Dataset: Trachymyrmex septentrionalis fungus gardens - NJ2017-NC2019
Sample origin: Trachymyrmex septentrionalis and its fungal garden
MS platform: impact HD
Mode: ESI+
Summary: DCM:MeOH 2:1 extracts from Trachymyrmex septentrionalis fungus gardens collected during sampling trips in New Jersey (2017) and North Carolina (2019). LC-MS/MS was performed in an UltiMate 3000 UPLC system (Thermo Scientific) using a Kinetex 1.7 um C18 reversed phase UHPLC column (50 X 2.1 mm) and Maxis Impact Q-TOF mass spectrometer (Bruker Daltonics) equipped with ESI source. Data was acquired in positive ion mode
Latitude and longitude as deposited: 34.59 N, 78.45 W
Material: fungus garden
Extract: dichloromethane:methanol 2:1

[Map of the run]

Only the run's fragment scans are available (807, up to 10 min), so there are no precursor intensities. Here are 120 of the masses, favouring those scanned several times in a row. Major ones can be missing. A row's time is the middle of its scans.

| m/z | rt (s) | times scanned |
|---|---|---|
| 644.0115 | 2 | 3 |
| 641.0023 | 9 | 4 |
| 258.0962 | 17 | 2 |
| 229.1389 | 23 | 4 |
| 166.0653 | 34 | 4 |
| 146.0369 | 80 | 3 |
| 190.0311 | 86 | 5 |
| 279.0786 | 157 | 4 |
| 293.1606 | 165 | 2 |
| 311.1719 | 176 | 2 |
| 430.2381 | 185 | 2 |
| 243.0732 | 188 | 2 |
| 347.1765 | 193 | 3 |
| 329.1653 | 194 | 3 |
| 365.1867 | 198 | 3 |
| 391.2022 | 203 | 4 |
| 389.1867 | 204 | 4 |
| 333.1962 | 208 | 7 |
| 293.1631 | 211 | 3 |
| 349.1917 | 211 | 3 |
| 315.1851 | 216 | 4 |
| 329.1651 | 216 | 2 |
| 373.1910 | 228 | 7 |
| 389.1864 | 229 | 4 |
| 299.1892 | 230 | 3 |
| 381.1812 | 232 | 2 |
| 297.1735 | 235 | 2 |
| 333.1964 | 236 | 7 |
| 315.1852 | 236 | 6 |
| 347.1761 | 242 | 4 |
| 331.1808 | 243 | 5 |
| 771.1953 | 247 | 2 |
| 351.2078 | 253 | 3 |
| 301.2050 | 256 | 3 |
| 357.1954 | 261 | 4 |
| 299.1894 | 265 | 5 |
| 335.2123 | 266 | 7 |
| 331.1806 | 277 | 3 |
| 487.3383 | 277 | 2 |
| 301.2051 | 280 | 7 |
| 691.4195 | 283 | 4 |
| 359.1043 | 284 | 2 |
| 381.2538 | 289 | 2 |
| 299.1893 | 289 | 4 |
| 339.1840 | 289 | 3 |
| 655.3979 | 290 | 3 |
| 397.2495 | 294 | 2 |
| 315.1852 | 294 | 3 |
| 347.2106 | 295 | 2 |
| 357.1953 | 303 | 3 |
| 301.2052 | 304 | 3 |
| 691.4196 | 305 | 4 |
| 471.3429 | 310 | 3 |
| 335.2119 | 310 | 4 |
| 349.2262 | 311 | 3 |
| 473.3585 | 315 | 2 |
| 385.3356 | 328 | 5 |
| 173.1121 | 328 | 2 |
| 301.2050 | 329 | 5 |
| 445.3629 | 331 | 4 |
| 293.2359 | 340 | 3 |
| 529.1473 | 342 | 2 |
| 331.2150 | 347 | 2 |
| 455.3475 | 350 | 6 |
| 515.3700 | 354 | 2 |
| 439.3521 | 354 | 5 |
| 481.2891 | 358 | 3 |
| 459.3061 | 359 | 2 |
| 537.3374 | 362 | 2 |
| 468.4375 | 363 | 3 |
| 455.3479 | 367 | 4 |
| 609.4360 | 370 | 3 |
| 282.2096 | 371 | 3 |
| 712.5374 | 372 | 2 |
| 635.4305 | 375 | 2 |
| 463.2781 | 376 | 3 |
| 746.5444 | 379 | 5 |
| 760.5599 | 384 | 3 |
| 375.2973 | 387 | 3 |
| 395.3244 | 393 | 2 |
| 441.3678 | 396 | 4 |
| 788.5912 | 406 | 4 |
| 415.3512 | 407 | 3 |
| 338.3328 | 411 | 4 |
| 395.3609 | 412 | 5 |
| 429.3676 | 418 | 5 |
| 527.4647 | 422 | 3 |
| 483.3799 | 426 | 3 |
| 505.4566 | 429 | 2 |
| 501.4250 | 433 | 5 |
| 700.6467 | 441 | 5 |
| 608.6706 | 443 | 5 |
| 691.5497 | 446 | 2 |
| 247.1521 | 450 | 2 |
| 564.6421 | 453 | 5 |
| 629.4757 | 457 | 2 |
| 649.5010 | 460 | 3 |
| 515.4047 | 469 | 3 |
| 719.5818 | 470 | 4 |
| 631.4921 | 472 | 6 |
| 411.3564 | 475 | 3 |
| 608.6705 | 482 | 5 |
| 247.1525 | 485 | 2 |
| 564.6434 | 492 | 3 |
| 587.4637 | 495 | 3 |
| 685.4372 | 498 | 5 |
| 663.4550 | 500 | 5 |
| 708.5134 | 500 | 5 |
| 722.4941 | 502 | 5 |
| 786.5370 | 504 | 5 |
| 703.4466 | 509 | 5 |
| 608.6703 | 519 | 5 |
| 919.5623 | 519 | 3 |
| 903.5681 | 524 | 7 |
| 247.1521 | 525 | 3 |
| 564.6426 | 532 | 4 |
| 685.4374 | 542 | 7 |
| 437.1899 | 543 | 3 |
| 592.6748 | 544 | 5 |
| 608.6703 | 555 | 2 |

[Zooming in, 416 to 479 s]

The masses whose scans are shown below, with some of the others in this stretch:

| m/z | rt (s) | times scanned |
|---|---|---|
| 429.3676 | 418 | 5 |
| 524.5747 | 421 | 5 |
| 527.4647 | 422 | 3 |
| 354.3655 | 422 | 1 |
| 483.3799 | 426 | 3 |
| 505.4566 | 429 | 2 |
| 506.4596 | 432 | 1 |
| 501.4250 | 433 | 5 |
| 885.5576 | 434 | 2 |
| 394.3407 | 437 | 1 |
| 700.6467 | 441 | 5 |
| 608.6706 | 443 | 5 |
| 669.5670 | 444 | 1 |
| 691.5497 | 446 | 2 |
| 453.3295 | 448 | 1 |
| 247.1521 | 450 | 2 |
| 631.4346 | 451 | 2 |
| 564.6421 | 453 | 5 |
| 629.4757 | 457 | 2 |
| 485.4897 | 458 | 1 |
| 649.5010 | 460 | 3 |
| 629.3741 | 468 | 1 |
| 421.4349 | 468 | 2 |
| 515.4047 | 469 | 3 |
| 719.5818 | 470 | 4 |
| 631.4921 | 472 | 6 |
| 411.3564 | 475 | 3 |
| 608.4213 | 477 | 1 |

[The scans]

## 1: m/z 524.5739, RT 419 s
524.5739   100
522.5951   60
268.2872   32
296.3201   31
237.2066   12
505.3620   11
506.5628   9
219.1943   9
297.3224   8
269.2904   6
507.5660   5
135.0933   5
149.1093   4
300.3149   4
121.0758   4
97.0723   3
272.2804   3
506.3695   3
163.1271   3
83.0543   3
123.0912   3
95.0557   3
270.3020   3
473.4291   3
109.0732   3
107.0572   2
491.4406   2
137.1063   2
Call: Mass differences fit H2O to 506.5628. Low-mass fragments fit 121.0758 C7H9N2+. Formula: undetermined. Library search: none.

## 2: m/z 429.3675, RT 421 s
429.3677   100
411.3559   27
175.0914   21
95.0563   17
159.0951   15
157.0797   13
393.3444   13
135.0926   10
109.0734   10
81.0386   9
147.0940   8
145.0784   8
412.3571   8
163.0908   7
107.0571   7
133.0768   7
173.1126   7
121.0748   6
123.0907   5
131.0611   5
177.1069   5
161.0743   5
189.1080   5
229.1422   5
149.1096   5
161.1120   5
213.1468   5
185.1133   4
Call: Mass differences fit H2O to 411.3559, 2 H2O to 393.3444. Formula: undetermined. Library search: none.

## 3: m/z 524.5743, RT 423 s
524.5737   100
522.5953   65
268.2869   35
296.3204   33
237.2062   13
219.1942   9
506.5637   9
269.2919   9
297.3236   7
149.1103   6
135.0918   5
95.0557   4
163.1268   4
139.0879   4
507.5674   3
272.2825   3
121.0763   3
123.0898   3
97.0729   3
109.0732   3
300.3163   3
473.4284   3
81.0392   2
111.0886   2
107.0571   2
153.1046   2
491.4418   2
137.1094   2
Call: Mass differences fit H2O to 506.5637. Low-mass fragments fit 135.0918 C8H11N2+, 121.0763 C7H9N2+. Formula: undetermined. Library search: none.

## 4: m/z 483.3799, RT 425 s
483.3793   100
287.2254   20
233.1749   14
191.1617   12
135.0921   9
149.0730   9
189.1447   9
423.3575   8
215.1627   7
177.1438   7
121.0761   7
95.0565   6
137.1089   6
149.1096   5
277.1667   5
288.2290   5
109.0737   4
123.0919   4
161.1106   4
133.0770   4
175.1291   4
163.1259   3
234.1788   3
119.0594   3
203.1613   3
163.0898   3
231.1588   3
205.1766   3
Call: Mass differences fit C2H4O2 to 423.3575. Low-mass fragments fit 135.0921 C8H11N2+, 123.0919 C7H11N2+, 121.0761 C7H9N2+. Formula: undetermined. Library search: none.

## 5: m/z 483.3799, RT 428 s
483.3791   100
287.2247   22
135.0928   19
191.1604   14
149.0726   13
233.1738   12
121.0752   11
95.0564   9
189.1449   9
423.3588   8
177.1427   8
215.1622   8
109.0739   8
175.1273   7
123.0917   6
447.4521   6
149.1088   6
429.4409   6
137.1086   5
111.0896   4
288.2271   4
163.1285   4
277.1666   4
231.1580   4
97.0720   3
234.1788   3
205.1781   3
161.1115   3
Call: Mass differences fit C2H4O2 to 423.3588. Low-mass fragments fit 123.0917 C7H11N2+. Formula: undetermined. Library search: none.

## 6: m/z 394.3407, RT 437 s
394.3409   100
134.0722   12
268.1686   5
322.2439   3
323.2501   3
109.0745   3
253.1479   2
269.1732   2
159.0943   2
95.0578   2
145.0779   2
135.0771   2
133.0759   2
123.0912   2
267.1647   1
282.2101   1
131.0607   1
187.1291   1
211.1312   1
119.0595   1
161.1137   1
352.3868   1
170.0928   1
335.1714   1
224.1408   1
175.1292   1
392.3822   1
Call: Low-mass fragments fit 170.0928 C7H12N3O2+, 133.0759 C8H9N2+, 131.0607 C8H7N2+, 123.0912 C7H11N2+. Formula: undetermined. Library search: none.

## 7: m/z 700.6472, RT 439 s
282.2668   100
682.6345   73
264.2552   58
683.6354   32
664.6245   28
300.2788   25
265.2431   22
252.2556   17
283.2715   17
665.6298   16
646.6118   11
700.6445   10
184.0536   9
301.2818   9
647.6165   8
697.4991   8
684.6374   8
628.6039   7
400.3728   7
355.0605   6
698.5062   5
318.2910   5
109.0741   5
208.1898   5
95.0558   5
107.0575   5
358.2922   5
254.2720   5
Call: Tentative composition C42H86NO6+. A better scan would help confirm this. Much of the strong signal is not assigned to this ion.

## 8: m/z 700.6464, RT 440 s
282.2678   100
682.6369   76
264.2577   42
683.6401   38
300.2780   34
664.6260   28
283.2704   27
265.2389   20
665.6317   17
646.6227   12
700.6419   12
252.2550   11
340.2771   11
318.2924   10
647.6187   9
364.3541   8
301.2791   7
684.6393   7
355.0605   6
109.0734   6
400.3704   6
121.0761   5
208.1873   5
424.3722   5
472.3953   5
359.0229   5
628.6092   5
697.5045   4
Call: Tentative composition C42H86NO6+. A better scan would help confirm this.

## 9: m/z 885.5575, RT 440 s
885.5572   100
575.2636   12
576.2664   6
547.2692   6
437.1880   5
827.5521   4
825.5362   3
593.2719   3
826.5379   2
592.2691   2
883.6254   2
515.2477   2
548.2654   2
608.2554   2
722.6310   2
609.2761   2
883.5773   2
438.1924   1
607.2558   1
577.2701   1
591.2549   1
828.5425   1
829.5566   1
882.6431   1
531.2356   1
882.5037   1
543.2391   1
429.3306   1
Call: Tentative composition C55H73N4O6+. The call may need more than this one scan.

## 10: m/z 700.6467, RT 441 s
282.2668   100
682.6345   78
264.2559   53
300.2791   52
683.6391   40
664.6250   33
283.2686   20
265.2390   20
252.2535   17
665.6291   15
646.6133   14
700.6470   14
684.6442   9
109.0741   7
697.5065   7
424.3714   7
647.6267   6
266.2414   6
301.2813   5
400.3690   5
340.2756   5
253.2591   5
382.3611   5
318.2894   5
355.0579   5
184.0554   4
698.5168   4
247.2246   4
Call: Tentative composition C42H86NO6+. A better scan would help confirm this.

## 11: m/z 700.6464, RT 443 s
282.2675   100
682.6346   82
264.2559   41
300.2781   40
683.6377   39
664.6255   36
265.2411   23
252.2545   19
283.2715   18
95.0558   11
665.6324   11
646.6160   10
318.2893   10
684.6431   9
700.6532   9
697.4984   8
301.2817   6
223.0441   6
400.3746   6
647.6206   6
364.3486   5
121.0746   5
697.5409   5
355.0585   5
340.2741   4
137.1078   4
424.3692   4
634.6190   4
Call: Tentative composition C42H86NO6+. A better scan would help confirm this. Much of the strong signal is not assigned to this ion.

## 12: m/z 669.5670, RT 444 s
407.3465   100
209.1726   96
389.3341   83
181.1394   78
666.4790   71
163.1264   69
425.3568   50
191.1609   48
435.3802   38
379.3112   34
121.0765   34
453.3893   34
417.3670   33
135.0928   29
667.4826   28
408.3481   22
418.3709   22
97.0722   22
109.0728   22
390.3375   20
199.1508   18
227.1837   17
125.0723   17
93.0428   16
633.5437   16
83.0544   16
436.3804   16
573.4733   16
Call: Mass differences fit 2 H2O to 633.5437. Low-mass fragments fit 121.0765 C7H9N2+. Formula: undetermined. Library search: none.

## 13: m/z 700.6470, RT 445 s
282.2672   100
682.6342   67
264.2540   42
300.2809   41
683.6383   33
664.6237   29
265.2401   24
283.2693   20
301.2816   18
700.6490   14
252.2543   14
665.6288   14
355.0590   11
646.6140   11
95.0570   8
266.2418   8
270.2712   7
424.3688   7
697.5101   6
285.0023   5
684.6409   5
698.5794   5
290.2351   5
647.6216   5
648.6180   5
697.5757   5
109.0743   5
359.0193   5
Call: Tentative composition C42H86NO6+. A better scan would help confirm this.

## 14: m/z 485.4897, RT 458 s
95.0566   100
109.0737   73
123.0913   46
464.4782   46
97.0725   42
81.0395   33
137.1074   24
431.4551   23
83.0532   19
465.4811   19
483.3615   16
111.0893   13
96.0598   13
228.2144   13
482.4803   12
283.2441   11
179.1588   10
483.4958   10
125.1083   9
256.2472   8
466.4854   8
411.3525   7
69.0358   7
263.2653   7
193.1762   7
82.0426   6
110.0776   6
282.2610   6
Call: Low-mass fragments fit 137.1074 C8H13N2+, 123.0913 C7H11N2+. Formula: undetermined. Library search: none.

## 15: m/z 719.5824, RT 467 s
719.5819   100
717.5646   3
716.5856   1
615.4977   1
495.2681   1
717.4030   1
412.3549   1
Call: Tentative formulas, best first: C44H79O7+ 0.10. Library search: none.

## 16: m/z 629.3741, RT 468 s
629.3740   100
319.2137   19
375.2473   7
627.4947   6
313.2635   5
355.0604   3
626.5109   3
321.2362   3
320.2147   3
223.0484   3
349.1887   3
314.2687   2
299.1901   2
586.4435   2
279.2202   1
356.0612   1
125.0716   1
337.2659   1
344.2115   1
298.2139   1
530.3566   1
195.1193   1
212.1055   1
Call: Tentative composition C38H55NaO4P+. Another ion of the same compound would help confirm this.

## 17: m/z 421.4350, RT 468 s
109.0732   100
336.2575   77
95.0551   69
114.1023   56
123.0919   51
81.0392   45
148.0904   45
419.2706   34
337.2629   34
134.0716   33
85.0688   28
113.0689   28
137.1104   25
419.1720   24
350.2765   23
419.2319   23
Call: Low-mass fragments fit 134.0716 C7H8N3+, 123.0919 C7H11N2+, 114.1023 C5H12N3+. Formula: undetermined. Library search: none.

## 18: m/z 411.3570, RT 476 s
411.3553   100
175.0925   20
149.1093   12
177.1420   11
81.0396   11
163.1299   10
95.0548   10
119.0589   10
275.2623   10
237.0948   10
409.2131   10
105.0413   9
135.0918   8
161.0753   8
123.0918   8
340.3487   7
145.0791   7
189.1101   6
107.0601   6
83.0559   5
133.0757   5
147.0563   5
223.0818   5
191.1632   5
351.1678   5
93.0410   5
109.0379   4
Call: Low-mass fragments fit 135.0918 C8H11N2+, 133.0757 C8H9N2+, 123.0918 C7H11N2+, 107.0601 C6H7N2+. Formula: undetermined. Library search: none.

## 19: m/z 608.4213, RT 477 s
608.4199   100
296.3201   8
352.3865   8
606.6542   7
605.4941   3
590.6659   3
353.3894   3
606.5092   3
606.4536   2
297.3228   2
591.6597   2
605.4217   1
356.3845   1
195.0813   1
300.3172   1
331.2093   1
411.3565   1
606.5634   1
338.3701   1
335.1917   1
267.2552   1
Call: Tentative composition C36H60NNaO3P+. Another ion of the same compound would help confirm this.

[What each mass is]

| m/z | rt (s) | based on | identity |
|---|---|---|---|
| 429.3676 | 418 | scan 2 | no label |
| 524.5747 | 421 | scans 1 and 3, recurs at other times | no label (perhaps background, or a peak's tail) |
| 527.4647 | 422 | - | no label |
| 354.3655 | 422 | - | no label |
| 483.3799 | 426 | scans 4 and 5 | no label |
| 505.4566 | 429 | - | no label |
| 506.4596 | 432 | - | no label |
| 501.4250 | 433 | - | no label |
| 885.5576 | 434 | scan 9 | tentatively C55H73N4O6+ |
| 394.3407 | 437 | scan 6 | no label |
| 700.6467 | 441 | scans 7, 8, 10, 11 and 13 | tentatively C42H86NO6+ (the spectrum may be mixed) |
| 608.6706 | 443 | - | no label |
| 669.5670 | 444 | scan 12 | no label |
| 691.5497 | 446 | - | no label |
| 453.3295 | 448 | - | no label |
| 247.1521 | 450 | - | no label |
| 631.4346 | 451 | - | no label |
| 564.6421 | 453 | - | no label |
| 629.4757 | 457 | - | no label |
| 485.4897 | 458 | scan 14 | no label |
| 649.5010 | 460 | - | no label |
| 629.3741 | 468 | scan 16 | tentatively C38H55NaO4P+ |
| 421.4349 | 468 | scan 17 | no label |
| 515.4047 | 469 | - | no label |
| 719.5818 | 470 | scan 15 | no label |
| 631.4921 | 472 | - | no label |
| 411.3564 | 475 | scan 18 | no label |
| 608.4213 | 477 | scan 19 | tentatively C36H60NNaO3P+ |